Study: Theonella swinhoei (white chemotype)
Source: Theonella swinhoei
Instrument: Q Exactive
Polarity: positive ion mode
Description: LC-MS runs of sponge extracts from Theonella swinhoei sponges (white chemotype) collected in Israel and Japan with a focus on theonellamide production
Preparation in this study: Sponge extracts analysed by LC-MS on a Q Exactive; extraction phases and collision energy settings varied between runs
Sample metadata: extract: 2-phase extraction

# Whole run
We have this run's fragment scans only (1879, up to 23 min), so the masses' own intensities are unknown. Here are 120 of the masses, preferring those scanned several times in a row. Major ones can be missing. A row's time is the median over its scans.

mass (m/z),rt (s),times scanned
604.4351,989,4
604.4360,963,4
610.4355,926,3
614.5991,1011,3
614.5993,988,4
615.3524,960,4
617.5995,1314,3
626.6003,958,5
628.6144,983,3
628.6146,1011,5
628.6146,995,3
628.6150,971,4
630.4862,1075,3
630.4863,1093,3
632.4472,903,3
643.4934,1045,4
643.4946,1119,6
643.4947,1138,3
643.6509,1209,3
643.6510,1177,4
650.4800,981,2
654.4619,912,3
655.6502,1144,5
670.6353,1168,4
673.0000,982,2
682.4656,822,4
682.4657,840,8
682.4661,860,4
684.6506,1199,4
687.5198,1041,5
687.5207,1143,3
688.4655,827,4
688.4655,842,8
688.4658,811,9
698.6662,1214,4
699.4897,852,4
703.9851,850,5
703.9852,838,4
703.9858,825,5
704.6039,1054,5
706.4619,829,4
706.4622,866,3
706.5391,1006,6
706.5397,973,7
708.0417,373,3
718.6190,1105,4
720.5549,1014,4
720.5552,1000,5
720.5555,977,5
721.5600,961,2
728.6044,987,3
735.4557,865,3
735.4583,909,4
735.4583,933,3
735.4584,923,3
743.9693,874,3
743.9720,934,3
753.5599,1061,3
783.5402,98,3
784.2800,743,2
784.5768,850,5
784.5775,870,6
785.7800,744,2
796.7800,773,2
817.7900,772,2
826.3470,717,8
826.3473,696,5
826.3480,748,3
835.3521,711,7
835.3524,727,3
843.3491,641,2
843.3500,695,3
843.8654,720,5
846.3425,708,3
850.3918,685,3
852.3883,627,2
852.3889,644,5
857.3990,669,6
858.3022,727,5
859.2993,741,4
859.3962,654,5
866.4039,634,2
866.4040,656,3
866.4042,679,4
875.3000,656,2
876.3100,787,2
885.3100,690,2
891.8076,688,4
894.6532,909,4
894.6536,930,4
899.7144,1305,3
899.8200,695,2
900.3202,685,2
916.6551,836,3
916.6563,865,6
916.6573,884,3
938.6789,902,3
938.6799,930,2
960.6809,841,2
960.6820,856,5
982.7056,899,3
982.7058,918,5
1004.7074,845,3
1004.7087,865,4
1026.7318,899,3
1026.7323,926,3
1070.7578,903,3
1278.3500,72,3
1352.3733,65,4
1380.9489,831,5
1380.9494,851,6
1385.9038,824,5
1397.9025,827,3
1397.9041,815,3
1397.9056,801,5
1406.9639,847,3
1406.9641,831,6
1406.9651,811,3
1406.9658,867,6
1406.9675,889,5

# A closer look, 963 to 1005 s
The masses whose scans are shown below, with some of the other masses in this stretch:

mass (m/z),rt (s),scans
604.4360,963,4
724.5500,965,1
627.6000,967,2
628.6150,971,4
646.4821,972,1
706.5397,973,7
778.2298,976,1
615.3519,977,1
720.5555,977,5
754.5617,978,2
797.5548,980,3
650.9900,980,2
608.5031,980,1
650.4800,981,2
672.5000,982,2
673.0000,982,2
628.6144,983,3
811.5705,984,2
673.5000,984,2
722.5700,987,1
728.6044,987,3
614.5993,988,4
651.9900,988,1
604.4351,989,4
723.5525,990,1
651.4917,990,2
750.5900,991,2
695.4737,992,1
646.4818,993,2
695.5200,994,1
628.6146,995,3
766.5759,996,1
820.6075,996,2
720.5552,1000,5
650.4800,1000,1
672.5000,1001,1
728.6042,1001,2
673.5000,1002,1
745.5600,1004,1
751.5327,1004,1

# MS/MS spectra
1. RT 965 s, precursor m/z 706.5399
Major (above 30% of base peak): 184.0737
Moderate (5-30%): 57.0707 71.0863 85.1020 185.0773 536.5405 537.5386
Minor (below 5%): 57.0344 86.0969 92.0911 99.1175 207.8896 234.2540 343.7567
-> Lipid: PC 30:0 (C38H76NO8P, [M+H]+).
Peaks:
  m/z 57.0707 C4H9+
  m/z 71.0863 C5H11+
  m/z 85.1020 C6H13+
  m/z 184.0737 C5H15NO4P+
  m/z 536.5405 C35H70NO2+ (loss of C3H7O6P)

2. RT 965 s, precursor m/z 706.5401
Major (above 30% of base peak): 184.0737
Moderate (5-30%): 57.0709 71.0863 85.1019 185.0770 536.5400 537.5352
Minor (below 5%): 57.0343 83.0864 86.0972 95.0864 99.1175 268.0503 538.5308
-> phosphatidylcholine; PC 30:0; C38H76NO8P; [M+H]+.
Peaks:
  m/z 57.0709 C4H9+
  m/z 71.0863 C5H11+
  m/z 85.1019 C6H13+
  m/z 184.0737 C5H15NO4P+
  m/z 536.5400 C35H70NO2+ (loss of C3H7O6P)

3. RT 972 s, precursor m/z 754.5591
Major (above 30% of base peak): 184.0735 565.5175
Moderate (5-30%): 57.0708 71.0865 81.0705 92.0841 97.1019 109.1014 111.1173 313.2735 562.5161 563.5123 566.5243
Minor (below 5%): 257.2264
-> The ion is best explained as C39H81NO10P+.
Peaks:
  m/z 57.0708 C4H9+
  m/z 71.0865 C5H11+
  m/z 81.0705 C6H9+
  m/z 97.1019 C7H13+
  m/z 109.1014 C8H13+
  m/z 111.1173 C8H15+
  m/z 184.0735 C5H15NO4P+
  m/z 257.2264 C19H29+

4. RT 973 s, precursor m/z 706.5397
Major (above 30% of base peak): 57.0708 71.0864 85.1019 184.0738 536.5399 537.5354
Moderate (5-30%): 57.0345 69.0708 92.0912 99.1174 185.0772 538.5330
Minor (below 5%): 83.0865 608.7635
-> Lipid: PC 30:0 (C38H76NO8P, [M+H]+).
Peaks:
  m/z 57.0345 C3H5O+
  m/z 57.0708 C4H9+
  m/z 69.0708 C5H9+
  m/z 71.0864 C5H11+
  m/z 83.0865 C6H11+
  m/z 85.1019 C6H13+
  m/z 99.1174 C7H15+
  m/z 184.0738 C5H15NO4P+
  m/z 536.5399 C35H70NO2+ (loss of C3H7O6P)

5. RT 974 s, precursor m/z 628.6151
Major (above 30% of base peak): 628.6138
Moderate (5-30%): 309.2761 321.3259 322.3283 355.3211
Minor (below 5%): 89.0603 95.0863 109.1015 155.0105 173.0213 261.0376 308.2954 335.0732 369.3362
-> Ion formula probably C41H78N3O+. A better scan would help confirm this.

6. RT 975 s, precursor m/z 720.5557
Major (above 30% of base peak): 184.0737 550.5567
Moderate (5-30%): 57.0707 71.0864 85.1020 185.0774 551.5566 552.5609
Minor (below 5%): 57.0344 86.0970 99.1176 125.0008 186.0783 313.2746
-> phosphatidylcholine; PC 31:0; C39H78NO8P; [M+H]+.
Peaks:
  m/z 57.0707 C4H9+
  m/z 71.0864 C5H11+
  m/z 85.1020 C6H13+
  m/z 184.0737 C5H15NO4P+
  m/z 550.5567 C36H72NO2+ (loss of C3H7O6P)

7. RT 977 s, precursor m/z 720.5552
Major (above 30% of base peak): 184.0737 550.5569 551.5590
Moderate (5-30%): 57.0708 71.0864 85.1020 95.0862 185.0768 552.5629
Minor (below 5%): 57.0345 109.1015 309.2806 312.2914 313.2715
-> Lipid: PC 31:0 (C39H78NO8P, [M+H]+).
Peaks:
  m/z 57.0708 C4H9+
  m/z 71.0864 C5H11+
  m/z 85.1020 C6H13+
  m/z 95.0862 C7H11+
  m/z 184.0737 C5H15NO4P+
  m/z 550.5569 C36H72NO2+ (loss of C3H7O6P)

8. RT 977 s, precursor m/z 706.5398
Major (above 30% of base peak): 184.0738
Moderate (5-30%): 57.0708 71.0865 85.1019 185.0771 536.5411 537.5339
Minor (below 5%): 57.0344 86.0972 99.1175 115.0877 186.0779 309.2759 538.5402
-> PC 30:0, C38H76NO8P, [M+H]+; phosphatidylcholine by its class-specific fragments.
Peaks:
  m/z 57.0708 C4H9+
  m/z 71.0865 C5H11+
  m/z 85.1019 C6H13+
  m/z 184.0738 C5H15NO4P+
  m/z 536.5411 C35H70NO2+ (loss of C3H7O6P)

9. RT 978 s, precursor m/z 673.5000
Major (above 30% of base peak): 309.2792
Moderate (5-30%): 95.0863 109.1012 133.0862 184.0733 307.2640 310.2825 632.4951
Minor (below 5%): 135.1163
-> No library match. No formula scored well. Small ions: 109.1012 C8H13+, 95.0863 C7H11+.

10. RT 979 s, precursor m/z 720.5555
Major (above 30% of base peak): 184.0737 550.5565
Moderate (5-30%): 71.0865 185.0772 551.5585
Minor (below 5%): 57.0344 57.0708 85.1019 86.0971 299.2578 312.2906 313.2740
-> [M+H]+ of PC 31:0, C39H78NO8P (rule-based lipid annotation).
Peaks:
  m/z 57.0708 C4H9+
  m/z 71.0865 C5H11+
  m/z 184.0737 C5H15NO4P+
  m/z 550.5565 C36H72NO2+ (loss of C3H7O6P)

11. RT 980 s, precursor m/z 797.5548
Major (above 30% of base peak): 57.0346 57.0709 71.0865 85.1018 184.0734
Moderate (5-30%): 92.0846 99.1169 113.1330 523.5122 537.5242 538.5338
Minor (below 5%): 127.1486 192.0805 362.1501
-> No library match. No formula scored well. Small ions: 113.1330 C8H17+, 99.1169 C7H15+, 85.1018 C6H13+, 71.0865 C5H11+.

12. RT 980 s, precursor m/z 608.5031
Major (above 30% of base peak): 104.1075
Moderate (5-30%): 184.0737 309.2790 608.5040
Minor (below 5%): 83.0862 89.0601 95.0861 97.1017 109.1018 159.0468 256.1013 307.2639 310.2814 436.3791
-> Likely the lipid LPC O-25:0 (C33H70NO6P, [M+H]+). Confidence 0.83.
Peaks:
  m/z 95.0861 C7H11+
  m/z 97.1017 C7H13+
  m/z 104.1075 C5H14NO+
  m/z 184.0737 C5H15NO4P+
  m/z 307.2639 C20H35O2+
  m/z 309.2790 C20H37O2+
  m/z 608.5040 C33H71NO6P+ precursor

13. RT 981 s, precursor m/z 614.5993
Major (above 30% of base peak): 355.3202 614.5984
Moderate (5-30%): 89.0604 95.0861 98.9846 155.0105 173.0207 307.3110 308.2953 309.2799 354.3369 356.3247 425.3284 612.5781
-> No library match. No formula scored well. Small ions: 95.0861 C7H11+, 89.0604 C4H9O2+.

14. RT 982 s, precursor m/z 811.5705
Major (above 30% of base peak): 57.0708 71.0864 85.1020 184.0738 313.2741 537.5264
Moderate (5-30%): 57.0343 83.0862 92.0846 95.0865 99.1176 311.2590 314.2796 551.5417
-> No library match. No formula scored well. Small ions: 99.1176 C7H15+, 95.0865 C7H11+, 85.1020 C6H13+, 83.0862 C6H11+, 71.0864 C5H11+, 57.0708 C4H9+, 57.0343 C3H5O+.

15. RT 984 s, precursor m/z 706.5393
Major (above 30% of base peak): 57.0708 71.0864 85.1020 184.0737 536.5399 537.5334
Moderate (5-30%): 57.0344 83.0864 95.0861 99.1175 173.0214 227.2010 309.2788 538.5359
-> Lipid: PC 30:0 (C38H76NO8P, [M+H]+).
Peaks:
  m/z 57.0344 C3H5O+
  m/z 57.0708 C4H9+
  m/z 71.0864 C5H11+
  m/z 83.0864 C6H11+
  m/z 85.1020 C6H13+
  m/z 95.0861 C7H11+
  m/z 99.1175 C7H15+
  m/z 173.0214 C3H10O6P+
  m/z 184.0737 C5H15NO4P+
  m/z 227.2010 C14H27O2+
  m/z 309.2788 C20H37O2+
  m/z 536.5399 C35H70NO2+ (loss of C3H7O6P)

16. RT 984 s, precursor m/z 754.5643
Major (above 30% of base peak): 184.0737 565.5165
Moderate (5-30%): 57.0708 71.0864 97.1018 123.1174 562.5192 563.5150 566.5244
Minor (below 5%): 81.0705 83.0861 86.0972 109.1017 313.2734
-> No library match. No formula scored well. Small ions: 123.1174 C9H15+, 97.1018 C7H13+, 71.0864 C5H11+, 57.0708 C4H9+.

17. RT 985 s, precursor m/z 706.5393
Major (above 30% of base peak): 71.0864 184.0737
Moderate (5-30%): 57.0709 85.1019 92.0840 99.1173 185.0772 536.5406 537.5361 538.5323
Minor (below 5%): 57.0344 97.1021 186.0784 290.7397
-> Fragments are those of a phosphatidylcholine. Mass fits PC 30:0, C38H76NO8P, as [M+H]+.
Peaks:
  m/z 57.0709 C4H9+
  m/z 71.0864 C5H11+
  m/z 85.1019 C6H13+
  m/z 99.1173 C7H15+
  m/z 184.0737 C5H15NO4P+
  m/z 536.5406 C35H70NO2+ (loss of C3H7O6P)

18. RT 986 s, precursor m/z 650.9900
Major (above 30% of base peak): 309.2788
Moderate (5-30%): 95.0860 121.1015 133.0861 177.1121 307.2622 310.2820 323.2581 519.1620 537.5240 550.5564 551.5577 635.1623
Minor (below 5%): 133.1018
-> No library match. No formula scored well. Small ions: 121.1015 C9H13+, 95.0860 C7H11+.

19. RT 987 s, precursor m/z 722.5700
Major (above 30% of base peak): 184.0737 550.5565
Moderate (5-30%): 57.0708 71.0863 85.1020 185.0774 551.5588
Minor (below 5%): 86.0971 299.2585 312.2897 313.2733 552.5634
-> Ion formula probably C39H81NO8P+. Confidence 0.54.
Peaks:
  m/z 57.0708 C4H9+
  m/z 71.0863 C5H11+
  m/z 85.1020 C6H13+
  m/z 184.0737 C5H15NO4P+
  m/z 550.5565 C36H72NO2+ (loss of C3H9O6P)

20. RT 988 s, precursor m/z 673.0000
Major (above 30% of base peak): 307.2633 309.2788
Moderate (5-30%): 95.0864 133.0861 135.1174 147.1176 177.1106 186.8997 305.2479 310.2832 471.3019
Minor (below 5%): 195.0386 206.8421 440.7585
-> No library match. No formula scored well. Small ions: 147.1176 C11H15+, 135.1174 C10H15+, 95.0864 C7H11+.

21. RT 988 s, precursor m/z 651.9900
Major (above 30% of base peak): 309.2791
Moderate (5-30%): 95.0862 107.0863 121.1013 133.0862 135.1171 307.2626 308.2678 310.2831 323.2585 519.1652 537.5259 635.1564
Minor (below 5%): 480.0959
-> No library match. No formula scored well. Small ions: 135.1171 C10H15+, 121.1013 C9H13+, 107.0863 C8H11+, 95.0862 C7H11+.

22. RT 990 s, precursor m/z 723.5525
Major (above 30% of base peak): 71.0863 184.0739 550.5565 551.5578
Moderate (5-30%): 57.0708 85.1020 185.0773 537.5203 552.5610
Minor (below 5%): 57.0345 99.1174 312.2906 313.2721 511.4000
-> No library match. No formula scored well. Small ions: 85.1020 C6H13+, 71.0863 C5H11+, 57.0708 C4H9+.

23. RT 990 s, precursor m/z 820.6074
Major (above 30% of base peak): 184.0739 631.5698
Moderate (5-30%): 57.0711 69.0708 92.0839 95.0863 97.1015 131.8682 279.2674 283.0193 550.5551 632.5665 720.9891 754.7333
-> Ion formula probably C44H87NO10P+. Confidence 0.61.
Peaks:
  m/z 57.0711 C4H9+
  m/z 69.0708 C5H9+
  m/z 95.0863 C7H11+
  m/z 97.1015 C7H13+
  m/z 184.0739 C5H15NO4P+
  m/z 631.5698 C41H75O4+
  m/z 632.5665 C40H74NO4+

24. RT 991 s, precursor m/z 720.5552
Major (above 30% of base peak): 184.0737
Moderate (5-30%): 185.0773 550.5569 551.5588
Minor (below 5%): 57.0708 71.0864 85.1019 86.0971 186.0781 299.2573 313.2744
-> Fragments are those of a phosphatidylcholine. Mass fits PC 31:0, C39H78NO8P, as [M+H]+.
Peaks:
  m/z 184.0737 C5H15NO4P+
  m/z 550.5569 C36H72NO2+ (loss of C3H7O6P)

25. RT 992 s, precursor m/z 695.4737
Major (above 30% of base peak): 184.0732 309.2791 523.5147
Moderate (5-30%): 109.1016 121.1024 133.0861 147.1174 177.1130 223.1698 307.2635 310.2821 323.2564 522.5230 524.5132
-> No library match. No formula scored well. Small ions: 147.1174 C11H15+, 109.1016 C8H13+.

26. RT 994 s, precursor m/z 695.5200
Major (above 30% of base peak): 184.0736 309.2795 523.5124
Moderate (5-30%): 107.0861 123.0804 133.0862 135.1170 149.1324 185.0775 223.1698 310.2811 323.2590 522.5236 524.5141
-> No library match. No formula scored well. Small ions: 149.1324 C11H17+, 135.1170 C10H15+, 107.0861 C8H11+.

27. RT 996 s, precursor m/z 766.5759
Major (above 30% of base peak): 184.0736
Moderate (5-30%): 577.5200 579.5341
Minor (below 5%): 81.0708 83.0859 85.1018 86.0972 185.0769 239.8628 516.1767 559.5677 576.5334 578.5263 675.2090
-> [M+H]+ of PC O-36:5, C44H80NO7P (rule-based lipid annotation).
Peaks:
  m/z 184.0736 C5H15NO4P+
  m/z 577.5200 C37H69O4+ (loss of C7H12NO3P)

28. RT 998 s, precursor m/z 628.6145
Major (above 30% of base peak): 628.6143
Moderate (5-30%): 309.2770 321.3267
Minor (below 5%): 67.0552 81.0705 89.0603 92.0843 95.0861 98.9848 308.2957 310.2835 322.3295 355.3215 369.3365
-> Ion formula probably C41H78N3O+. Confidence 0.70.
Chance of each structure for C41H78N3O [M]+:
  CCCCCCCCC=CCCCCCCCC(=O)NCC[N+]1(C)CCN=C1CCCCCCCC=CCCCCCCCC 50%
  not listed 50%
Peaks:
  m/z 67.0552 C5H7+
  m/z 81.0705 C6H9+
  m/z 95.0861 C7H11+
  m/z 308.2957 C20H38NO+
  m/z 321.3267 C21H41N2+
  m/z 628.6143 C41H78N3O+ precursor

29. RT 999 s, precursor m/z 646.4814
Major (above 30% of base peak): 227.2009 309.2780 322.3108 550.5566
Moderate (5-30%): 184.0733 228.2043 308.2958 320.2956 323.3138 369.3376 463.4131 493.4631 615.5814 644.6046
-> Ion formula probably C37H69KNO5+. Another ion of the same compound would help confirm this.

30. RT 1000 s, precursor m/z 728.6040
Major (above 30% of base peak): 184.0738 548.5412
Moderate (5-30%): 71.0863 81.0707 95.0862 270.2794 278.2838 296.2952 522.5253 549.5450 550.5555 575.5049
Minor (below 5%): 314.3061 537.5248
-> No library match. No formula scored well. Precursor loses C6H12O6 to 548.5412. Small ions: 95.0862 C7H11+, 81.0707 C6H9+, 71.0863 C5H11+.

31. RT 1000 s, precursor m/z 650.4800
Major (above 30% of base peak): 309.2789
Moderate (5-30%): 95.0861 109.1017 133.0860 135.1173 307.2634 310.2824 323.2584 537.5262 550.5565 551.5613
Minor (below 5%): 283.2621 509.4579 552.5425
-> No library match. No formula scored well. Small ions: 135.1173 C10H15+, 109.1017 C8H13+, 95.0861 C7H11+.

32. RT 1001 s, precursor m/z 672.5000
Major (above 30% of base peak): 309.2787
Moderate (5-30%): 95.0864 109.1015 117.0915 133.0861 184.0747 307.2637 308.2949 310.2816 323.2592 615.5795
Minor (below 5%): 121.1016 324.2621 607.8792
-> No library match. No formula scored well. Small ions: 117.0915 C6H13O2+, 109.1015 C8H13+, 95.0864 C7H11+.

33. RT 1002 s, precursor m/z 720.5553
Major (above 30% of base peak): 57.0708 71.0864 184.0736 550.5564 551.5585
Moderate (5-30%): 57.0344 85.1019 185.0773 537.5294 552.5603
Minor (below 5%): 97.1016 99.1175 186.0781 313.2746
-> Likely the lipid PC 31:0 (C39H78NO8P, [M+H]+). Confidence 0.73.
Peaks:
  m/z 57.0344 C3H5O+
  m/z 57.0708 C4H9+
  m/z 71.0864 C5H11+
  m/z 85.1019 C6H13+
  m/z 99.1175 C7H15+
  m/z 184.0736 C5H15NO4P+
  m/z 537.5294 C38H67N+•
  m/z 550.5564 C36H72NO2+ (loss of C3H7O6P)

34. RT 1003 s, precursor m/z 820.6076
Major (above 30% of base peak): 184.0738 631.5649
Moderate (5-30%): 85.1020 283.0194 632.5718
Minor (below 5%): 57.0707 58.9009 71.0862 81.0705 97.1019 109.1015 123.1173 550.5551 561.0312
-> Ion formula probably C44H87NO10P+. Confidence 0.61.
Peaks:
  m/z 57.0707 C4H9+
  m/z 81.0705 C6H9+
  m/z 85.1020 C6H13+
  m/z 97.1019 C7H13+
  m/z 109.1015 C8H13+
  m/z 123.1173 C9H15+
  m/z 184.0738 C5H15NO4P+

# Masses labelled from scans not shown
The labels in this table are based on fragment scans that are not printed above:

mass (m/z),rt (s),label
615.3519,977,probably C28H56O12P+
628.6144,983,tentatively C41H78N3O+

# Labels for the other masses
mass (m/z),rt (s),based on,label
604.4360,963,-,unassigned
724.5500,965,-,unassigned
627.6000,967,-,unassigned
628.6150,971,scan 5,tentatively C41H78N3O+
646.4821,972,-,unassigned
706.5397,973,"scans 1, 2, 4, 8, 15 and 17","PC 30:0, C38H76NO8P [M+H]+"
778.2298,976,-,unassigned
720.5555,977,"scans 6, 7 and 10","PC 31:0, C39H78NO8P [M+H]+"
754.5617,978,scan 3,C39H81NO10P+
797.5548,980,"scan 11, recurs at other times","unassigned (perhaps background, or a peak's tail)"
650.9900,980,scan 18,unassigned
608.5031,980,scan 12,"likely LPC O-25:0, C33H70NO6P [M+H]+"
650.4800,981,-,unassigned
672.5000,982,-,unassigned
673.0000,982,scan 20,unassigned
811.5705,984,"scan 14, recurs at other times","unassigned (perhaps background, or a peak's tail)"
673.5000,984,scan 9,unassigned
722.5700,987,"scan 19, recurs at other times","tentatively C39H81NO8P+ (perhaps background, or a peak's tail)"
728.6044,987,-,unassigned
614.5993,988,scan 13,unassigned
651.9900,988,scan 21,unassigned
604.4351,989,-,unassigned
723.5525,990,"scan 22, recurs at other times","unassigned (perhaps background, or a peak's tail)"
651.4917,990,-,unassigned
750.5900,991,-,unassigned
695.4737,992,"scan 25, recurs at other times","unassigned (perhaps background, or a peak's tail)"
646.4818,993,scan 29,tentatively C37H69KNO5+
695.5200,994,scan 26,unassigned
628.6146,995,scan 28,tentatively C41H78N3O+
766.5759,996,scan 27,"PC O-36:5, C44H80NO7P [M+H]+"
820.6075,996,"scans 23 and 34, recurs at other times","tentatively C44H87NO10P+ (perhaps background, or a peak's tail)"
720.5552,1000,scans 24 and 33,"PC 31:0, C39H78NO8P [M+H]+"
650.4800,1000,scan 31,unassigned
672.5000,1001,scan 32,unassigned
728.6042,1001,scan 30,unassigned
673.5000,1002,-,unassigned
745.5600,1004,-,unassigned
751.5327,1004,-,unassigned